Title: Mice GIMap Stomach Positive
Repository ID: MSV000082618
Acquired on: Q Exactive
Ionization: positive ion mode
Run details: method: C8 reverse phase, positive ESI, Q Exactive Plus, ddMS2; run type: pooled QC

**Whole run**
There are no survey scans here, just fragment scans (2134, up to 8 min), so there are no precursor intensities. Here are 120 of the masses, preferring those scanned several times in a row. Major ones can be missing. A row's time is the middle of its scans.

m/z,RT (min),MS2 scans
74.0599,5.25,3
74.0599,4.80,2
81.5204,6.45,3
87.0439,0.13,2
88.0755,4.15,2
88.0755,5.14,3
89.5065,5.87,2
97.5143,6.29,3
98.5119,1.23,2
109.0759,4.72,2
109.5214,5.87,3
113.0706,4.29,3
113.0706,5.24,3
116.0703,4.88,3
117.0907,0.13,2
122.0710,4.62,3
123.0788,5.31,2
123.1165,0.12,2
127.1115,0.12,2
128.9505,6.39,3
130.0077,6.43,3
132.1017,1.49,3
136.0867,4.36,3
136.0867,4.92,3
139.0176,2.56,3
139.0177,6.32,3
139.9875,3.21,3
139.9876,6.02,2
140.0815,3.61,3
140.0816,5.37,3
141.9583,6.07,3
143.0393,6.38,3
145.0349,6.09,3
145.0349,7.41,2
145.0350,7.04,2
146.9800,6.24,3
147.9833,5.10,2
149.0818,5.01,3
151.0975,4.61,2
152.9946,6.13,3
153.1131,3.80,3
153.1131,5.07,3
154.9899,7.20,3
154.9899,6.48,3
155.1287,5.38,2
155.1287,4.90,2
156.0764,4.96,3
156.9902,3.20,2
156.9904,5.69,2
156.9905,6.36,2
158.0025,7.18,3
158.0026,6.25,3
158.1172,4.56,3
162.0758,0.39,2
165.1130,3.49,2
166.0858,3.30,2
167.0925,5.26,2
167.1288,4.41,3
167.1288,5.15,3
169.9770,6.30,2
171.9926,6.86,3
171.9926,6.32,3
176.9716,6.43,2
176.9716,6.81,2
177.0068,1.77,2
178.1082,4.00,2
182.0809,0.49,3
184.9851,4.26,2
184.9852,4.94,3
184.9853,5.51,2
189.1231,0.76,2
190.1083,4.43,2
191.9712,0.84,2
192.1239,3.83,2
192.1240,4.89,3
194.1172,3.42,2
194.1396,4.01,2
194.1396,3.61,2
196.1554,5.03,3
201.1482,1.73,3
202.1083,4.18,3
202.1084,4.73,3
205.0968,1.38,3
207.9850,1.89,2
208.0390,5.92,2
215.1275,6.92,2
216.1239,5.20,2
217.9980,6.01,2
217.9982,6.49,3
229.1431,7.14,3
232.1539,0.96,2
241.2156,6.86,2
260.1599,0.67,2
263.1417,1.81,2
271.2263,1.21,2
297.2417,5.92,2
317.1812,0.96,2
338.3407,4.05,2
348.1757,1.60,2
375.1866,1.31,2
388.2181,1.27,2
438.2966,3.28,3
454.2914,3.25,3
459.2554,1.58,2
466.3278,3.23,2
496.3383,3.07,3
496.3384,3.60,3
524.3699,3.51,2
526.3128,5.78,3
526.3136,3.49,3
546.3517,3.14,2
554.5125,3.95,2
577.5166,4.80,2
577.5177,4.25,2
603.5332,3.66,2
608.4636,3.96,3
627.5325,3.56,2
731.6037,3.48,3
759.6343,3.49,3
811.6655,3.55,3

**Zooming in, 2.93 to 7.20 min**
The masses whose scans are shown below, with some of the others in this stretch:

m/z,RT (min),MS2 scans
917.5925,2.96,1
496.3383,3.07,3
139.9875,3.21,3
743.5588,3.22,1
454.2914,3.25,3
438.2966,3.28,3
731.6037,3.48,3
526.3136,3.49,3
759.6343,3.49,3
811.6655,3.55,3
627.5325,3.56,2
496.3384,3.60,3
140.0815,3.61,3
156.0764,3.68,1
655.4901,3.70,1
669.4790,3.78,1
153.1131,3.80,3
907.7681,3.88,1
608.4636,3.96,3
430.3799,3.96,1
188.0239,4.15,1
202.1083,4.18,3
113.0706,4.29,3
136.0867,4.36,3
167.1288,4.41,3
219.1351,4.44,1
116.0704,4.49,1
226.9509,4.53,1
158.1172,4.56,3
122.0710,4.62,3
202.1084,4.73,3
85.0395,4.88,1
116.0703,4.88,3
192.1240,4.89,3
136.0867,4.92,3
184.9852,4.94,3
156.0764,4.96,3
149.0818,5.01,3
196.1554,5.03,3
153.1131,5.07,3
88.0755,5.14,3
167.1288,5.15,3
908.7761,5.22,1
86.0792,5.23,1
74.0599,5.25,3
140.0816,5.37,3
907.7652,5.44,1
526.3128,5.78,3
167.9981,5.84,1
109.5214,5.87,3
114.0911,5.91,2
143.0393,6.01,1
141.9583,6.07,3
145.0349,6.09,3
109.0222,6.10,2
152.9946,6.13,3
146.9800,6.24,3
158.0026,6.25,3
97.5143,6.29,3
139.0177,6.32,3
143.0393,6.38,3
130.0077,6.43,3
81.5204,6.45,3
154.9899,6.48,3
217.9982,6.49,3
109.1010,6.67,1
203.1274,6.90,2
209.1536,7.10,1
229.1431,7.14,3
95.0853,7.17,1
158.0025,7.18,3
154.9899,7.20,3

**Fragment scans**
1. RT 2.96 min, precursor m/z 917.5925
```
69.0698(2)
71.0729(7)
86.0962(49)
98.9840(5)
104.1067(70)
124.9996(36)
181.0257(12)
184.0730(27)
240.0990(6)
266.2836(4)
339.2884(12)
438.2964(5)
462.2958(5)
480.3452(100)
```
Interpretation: By mass alone: 104.1067 C5H14NO+, 86.0962 C5H12N+.

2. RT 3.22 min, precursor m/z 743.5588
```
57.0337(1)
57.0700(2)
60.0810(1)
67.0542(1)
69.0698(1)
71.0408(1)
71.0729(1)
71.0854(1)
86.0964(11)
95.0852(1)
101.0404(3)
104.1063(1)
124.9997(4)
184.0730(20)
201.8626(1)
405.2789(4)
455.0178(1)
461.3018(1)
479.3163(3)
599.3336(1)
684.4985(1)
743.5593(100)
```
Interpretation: By mass alone: 86.0964 C5H12N+, 57.0700 C4H9+, 57.0337 C3H5O+.

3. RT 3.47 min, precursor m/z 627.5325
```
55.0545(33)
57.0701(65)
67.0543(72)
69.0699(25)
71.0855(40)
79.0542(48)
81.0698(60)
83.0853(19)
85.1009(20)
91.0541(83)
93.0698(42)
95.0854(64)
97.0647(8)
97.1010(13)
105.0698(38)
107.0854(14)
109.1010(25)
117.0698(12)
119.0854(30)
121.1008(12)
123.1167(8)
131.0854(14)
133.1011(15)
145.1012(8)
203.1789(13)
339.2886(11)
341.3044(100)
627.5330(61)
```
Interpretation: Ion formula probably C41H71O4+.
Peak assignments: 55.0545: C4H7+; 57.0701: C4H9+; 67.0543: C5H7+; 69.0699: C5H9+; 71.0855: C5H11+; 79.0542: C6H7+; 81.0698: C6H9+; 83.0853: C6H11+; 85.1009: C6H13+; 91.0541: C7H7+; 93.0698: C7H9+; 95.0854: C7H11+; 97.0647: C6H9O+; 97.1010: C7H13+; 105.0698: C8H9+; 107.0854: C8H11+; 109.1010: C8H13+; 117.0698: C9H9+; 119.0854: C9H11+; 121.1008: C9H13+; 123.1167: C9H15+; 131.0854: C10H11+; 133.1011: C10H13+; 145.1012: C11H13+; 203.1789: C15H23+; 339.2886: C21H39O3+; 341.3044: C21H41O3+; 627.5330: C41H71O4+ precursor

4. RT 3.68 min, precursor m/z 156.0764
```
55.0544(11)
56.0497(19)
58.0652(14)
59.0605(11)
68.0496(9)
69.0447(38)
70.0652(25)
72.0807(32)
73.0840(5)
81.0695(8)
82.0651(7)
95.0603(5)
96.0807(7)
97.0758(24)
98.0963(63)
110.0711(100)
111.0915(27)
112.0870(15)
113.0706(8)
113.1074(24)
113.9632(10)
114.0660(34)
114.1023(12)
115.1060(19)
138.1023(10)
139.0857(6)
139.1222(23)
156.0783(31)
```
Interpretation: [M+H]+ of C6H9N3O2; best candidate, uncertain: histidine, NC(Cc1c[nH]cn1)C(=O)O.
Peak assignments: 55.0544: C4H7+; 56.0497: C3H6N+; 58.0652: C3H8N+ (loss of C3H2N2O2); 59.0605: C2H7N2+ (loss of C4H3NO2); 68.0496: C4H6N+ (loss of C2H4N2O2); 69.0447: C3H5N2+ (loss of C3H5NO2); 70.0652: C4H8N+ (loss of C2H2N2O2); 72.0807: C4H10N+ (loss of C2N2O2); 82.0651: C5H8N+ (loss of CH2N2O2); 95.0603: C5H7N2+ (loss of CH3NO2); 97.0758: C5H9N2+ (loss of CHNO2); 110.0711: C5H8N3+ (loss of CH2O2); 112.0870: C5H10N3+ (loss of CO2); 113.0706: C5H9N2O+ (loss of HNCO); 114.0660: C4H8N3O+ (loss of C2H2O); 156.0783: C6H10N3O2+ precursor
Possible structures for C6H9N3O2 [M+H]+ (probability): histidine, NC(Cc1c[nH]cn1)C(=O)O (70%); other (30%)

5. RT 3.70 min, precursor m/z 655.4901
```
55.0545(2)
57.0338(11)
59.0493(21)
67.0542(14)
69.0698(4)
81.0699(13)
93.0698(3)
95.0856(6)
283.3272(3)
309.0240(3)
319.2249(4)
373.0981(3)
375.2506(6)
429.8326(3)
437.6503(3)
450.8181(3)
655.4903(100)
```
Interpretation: By mass alone: 95.0856 C7H11+, 93.0698 C7H9+, 81.0699 C6H9+, 69.0698 C5H9+, 67.0542 C5H7+, 59.0493 C3H7O+, 57.0338 C3H5O+, 55.0545 C4H7+. Candidate ion formulas, none certain: C39H68NaO6+ 0.17.

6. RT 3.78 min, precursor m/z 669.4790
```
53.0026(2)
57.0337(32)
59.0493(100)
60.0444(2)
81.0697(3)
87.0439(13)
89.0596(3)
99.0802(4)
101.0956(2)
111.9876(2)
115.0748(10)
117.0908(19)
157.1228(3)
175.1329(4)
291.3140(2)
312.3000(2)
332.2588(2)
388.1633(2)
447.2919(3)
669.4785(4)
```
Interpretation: By mass alone: 117.0908 C6H13O2+, 87.0439 C4H7O2+, 59.0493 C3H7O+, 57.0337 C3H5O+.

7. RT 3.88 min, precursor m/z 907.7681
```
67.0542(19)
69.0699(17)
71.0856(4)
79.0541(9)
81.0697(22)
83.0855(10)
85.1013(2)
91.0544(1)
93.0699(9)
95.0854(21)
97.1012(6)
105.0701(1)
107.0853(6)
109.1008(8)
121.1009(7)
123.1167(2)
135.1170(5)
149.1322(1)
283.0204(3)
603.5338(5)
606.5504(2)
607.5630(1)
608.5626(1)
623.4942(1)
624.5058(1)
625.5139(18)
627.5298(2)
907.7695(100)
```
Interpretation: Ion C57H104NaO6+, likely [M+Na]+ of C57H104O6; structure open.
Peak assignments: 67.0542: C5H7+; 69.0699: C5H9+; 71.0856: C5H11+; 79.0541: C6H7+; 81.0697: C6H9+; 83.0855: C6H11+; 85.1013: C6H13+; 91.0544: C7H7+; 93.0699: C7H9+; 95.0854: C7H11+; 97.1012: C7H13+; 105.0701: C8H9+; 107.0853: C8H11+; 109.1008: C8H13+; 121.1009: C9H13+; 123.1167: C9H15+; 135.1170: C10H15+; 149.1322: C11H17+; 603.5338: C39H71O4+; 625.5139: C39H70NaO4+; 627.5298: C39H72NaO4+; 907.7695: C57H104NaO6+ precursor

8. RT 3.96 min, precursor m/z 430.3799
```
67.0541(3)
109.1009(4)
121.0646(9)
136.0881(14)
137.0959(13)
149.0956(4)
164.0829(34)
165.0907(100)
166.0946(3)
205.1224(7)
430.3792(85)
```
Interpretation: By mass alone: 137.0959 C9H13O+, 121.0646 C8H9O+. Candidate ion formulas, none certain: C25H53NO2P+ 0.20. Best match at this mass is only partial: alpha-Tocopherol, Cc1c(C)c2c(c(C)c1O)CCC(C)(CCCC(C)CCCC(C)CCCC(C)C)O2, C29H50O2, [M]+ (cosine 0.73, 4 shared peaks).

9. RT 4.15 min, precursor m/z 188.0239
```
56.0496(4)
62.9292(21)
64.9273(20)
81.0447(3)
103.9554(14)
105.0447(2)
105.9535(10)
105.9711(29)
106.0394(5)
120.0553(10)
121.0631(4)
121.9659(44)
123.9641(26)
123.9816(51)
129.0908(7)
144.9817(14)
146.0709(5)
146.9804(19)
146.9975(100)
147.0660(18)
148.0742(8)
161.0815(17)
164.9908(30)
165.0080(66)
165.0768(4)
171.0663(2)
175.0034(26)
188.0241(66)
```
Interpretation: Probably not a sample metabolite as such: iron adduct ion, FeC5H12N2O2+.

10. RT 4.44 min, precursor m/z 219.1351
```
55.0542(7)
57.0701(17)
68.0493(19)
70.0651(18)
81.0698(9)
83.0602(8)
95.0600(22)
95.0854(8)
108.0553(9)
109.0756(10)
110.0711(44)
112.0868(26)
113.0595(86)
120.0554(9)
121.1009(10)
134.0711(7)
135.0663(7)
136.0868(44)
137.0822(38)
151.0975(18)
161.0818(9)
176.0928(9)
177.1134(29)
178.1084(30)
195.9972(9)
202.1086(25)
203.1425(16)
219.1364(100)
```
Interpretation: Possibly a dimer of the ion at 110.0711. Losses from the precursor: NH3 to 202.1086. By mass alone: 161.0818 C8H9N4+, 151.0975 C7H11N4+, 137.0822 C6H9N4+, 136.0868 C7H10N3+, 135.0663 C6H7N4+, 134.0711 C7H8N3+, 121.1009 C9H13+, 120.0554 C6H6N3+, 113.0595 C6H9O2+, 112.0868 C5H10N3+, 110.0711 C5H8N3+, 108.0553 C5H6N3+, 95.0854 C7H11+, 83.0602 C4H7N2+, 81.0698 C6H9+, 70.0651 C4H8N+, 68.0493 C4H6N+, 57.0701 C4H9+, 55.0542 C4H7+.

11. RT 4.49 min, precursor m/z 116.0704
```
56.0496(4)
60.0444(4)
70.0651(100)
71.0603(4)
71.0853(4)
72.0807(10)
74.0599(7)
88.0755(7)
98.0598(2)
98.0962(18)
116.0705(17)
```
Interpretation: [M+H]+ of C5H9NO2, probably Proline, O=C(O)C1CCCN1.
Peak assignments: 70.0651: C4H8N+ pyrrolinium (proline/pyrrolidine immonium); 72.0807: C4H10N+ (loss of CO2); 74.0599: C3H8NO+ (loss of C2H2O); 88.0755: C4H10NO+ (loss of CO); 116.0705: C5H10NO2+ precursor
Possible structures for C5H9NO2 [M+H]+ (probability): Proline, O=C(O)C1CCCN1 (81%); other (19%)

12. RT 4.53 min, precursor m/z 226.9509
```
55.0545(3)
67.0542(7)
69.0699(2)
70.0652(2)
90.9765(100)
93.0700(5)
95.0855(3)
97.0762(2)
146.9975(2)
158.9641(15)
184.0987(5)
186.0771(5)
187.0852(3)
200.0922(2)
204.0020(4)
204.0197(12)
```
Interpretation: Unassigned.

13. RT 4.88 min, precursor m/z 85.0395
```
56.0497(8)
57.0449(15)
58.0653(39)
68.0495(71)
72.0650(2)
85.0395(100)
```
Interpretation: Ion C3H5N2O+, likely [M+H]+ of C3H4N2O; structure open.

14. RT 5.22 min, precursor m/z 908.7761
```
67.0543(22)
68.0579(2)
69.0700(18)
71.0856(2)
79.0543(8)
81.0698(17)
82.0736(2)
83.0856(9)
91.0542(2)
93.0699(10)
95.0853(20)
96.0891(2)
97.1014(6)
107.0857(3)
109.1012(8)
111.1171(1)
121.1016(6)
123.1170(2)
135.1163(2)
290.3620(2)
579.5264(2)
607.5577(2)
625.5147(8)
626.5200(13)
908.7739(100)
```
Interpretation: Ion formula probably C57H104NaO6+.

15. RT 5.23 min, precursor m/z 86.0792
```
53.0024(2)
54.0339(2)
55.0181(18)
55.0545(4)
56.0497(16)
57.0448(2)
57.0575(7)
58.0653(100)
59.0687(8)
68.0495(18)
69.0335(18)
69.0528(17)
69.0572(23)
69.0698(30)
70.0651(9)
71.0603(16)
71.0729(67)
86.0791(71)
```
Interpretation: Ion C4H9N2+, likely [M+H]+ of C4H8N2; structure open. The selected precursor is its M+1 isotope peak.

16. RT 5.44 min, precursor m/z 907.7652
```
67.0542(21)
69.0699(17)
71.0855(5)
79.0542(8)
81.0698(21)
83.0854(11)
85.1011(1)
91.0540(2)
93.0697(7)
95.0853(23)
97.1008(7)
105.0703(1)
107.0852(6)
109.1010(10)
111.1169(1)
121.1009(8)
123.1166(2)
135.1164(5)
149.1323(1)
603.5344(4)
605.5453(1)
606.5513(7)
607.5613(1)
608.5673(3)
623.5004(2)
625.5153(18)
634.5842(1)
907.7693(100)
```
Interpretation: Ion C57H104NaO6+, likely [M+Na]+ of C57H104O6; structure open.
Peak assignments: 67.0542: C5H7+; 69.0699: C5H9+; 71.0855: C5H11+; 79.0542: C6H7+; 81.0698: C6H9+; 83.0854: C6H11+; 85.1011: C6H13+; 91.0540: C7H7+; 93.0697: C7H9+; 95.0853: C7H11+; 97.1008: C7H13+; 105.0703: C8H9+; 107.0852: C8H11+; 109.1010: C8H13+; 111.1169: C8H15+; 121.1009: C9H13+; 123.1166: C9H15+; 135.1164: C10H15+; 149.1323: C11H17+; 603.5344: C39H71O4+; 605.5453: C37H74NaO4+; 607.5613: C37H76NaO4+; 623.5004: C39H68NaO4+; 625.5153: C39H70NaO4+; 907.7693: C57H104NaO6+ precursor

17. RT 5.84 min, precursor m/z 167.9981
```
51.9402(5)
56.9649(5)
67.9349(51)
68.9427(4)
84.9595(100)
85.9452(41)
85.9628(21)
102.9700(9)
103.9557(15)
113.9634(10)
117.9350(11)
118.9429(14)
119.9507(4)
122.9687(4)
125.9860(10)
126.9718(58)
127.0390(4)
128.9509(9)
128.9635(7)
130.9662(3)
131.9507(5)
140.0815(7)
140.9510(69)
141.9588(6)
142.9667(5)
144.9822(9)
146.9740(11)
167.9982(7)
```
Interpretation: Likely inorganic or metal-containing ion.

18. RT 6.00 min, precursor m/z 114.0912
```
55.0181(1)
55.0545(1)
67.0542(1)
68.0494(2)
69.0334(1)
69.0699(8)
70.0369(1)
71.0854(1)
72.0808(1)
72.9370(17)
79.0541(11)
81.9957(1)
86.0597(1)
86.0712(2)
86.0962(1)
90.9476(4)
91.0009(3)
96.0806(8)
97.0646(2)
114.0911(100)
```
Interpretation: Ion C6H12NO+, likely [M+H]+ of C6H11NO; structure open.
Peak assignments: 55.0545: C4H7+ (loss of C2H5NO); 67.0542: C5H7+ (loss of CH5NO); 68.0494: C4H6N+ (loss of C2H6O); 69.0699: C5H9+ (loss of CH3NO); 71.0854: C5H11+ (loss of HNCO); 72.0808: C4H10N+ (loss of C2H2O); 79.0541: C6H7+ (loss of H2O + NH3); 86.0597: C4H8NO+ (loss of C2H4); 86.0962: C5H12N+ (loss of CO); 96.0806: C6H10N+ (loss of H2O); 97.0646: C6H9O+ (loss of NH3); 114.0911: C6H12NO+ precursor
Possible structures (probability): Caprolactam, OC1=NCCCCC1 as [M+H]+ (34%); Aminocaproic acid, NCCCCCC(=O)O as [M+H-H2O]+ (4%); other (62%)

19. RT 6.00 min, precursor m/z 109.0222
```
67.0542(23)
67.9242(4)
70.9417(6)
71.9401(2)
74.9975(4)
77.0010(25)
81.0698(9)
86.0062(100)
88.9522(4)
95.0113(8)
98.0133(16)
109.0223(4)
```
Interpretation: No confident match or formula.

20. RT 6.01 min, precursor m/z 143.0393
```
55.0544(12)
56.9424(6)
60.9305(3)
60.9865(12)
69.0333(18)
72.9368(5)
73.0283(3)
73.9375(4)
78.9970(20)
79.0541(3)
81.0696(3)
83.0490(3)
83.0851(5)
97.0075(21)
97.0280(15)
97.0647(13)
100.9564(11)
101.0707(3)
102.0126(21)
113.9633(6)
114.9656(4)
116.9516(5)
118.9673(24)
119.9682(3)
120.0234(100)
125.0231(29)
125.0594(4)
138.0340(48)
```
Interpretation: By mass alone: 97.0647 C6H9O+, 69.0333 C4H5O+.

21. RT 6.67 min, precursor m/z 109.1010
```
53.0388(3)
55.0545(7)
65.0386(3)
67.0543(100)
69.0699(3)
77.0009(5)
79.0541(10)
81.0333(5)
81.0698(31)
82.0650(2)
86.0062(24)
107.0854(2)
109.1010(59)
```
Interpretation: Ion formula probably C8H13+. May be an in-source fragment.
Peak assignments: 55.0545: C4H7+ (loss of C4H6); 67.0543: C5H7+ (loss of C3H6); 79.0541: C6H7+ (loss of C2H6); 81.0698: C6H9+ (loss of C2H4); 109.1010: C8H13+ precursor

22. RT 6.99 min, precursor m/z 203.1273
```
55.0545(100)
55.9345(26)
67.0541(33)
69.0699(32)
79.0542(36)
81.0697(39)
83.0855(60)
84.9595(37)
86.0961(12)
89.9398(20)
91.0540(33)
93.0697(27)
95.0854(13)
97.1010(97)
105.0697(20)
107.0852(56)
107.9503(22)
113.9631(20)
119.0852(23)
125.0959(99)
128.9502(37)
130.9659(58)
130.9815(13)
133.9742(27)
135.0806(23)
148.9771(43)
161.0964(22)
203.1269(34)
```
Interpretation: By mass alone: 125.0959 C8H13O+, 97.1010 C7H13+, 95.0854 C7H11+, 86.0961 C5H12N+, 83.0855 C6H11+, 81.0697 C6H9+, 69.0699 C5H9+, 67.0541 C5H7+, 55.0545 C4H7+.

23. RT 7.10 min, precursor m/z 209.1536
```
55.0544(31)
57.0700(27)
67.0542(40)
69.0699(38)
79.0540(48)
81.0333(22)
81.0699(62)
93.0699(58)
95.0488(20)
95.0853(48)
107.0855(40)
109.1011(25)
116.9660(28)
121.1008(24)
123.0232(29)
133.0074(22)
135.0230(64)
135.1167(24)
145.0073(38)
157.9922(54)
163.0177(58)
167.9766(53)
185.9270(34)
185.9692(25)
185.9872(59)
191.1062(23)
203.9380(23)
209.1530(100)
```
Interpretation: By mass alone: 135.1167 C10H15+, 121.1008 C9H13+, 109.1011 C8H13+, 107.0855 C8H11+, 95.0853 C7H11+, 95.0488 C6H7O+, 93.0699 C7H9+, 81.0699 C6H9+, 81.0333 C5H5O+, 79.0540 C6H7+, 69.0699 C5H9+, 67.0542 C5H7+, 57.0700 C4H9+, 55.0544 C4H7+.

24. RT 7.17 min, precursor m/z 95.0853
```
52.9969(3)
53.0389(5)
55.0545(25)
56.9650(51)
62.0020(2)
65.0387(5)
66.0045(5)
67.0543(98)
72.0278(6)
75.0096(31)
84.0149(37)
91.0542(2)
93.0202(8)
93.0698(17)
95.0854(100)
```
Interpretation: Ion formula C7H11+; adduct and structure open. May be an in-source fragment.

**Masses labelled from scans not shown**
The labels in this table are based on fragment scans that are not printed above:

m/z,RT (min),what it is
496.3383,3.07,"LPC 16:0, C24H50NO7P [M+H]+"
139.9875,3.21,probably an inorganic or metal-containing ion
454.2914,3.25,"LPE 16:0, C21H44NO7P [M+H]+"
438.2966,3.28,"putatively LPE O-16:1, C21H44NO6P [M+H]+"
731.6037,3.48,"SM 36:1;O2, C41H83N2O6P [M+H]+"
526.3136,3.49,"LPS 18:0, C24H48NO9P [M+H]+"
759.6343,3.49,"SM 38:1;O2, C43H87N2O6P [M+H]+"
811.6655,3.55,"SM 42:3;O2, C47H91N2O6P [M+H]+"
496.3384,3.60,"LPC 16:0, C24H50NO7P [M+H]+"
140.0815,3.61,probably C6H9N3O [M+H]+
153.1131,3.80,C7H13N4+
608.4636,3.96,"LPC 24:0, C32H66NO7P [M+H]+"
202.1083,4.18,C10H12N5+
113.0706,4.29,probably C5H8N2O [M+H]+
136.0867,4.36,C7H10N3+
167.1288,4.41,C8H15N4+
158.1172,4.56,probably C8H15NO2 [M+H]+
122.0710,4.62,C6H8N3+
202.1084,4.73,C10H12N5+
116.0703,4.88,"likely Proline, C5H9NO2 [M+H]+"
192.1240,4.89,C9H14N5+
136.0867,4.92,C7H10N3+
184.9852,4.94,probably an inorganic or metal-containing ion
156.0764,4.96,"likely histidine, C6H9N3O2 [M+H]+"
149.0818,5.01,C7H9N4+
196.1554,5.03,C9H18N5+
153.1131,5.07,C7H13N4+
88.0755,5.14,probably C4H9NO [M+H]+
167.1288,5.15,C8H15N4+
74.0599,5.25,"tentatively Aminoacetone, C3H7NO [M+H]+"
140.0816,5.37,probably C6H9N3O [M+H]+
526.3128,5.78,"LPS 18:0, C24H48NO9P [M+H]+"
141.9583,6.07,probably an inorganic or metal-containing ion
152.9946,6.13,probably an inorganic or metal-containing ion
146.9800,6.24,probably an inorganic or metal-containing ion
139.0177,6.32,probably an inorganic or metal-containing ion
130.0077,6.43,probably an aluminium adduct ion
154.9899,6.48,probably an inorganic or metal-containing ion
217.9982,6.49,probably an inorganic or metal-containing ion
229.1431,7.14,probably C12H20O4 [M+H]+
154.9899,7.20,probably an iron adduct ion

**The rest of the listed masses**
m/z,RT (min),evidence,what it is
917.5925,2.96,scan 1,not assigned
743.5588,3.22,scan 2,not assigned
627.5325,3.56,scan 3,tentatively C41H71O4+
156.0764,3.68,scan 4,"tentatively histidine, C6H9N3O2 [M+H]+"
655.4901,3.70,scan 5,not assigned
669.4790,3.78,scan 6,not assigned
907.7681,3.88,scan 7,probably C57H104O6 [M+Na]+
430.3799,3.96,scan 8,not assigned
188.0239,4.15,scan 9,probably an iron adduct ion
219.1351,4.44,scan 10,not assigned
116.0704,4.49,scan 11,"likely Proline, C5H9NO2 [M+H]+"
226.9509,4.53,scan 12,not assigned
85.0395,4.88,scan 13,probably C3H4N2O [M+H]+
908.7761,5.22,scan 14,perhaps an isotope peak of C57H104NaO6+
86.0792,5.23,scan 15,perhaps an isotope peak of C4H9N2+
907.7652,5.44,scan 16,probably C57H104O6 [M+Na]+
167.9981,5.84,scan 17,probably an inorganic or metal-containing ion
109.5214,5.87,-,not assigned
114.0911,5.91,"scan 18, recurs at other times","probably C6H11NO [M+H]+ (perhaps background, or a peak's tail)"
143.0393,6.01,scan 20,not assigned
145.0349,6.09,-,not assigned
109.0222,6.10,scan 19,not assigned
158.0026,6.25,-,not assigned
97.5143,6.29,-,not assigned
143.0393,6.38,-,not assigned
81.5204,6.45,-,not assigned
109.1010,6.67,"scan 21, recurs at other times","tentatively C8H13+ (perhaps background, or a peak's tail)"
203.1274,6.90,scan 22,not assigned
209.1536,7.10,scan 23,not assigned
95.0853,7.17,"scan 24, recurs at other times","probably C7H11+ (perhaps background, or a peak's tail)"
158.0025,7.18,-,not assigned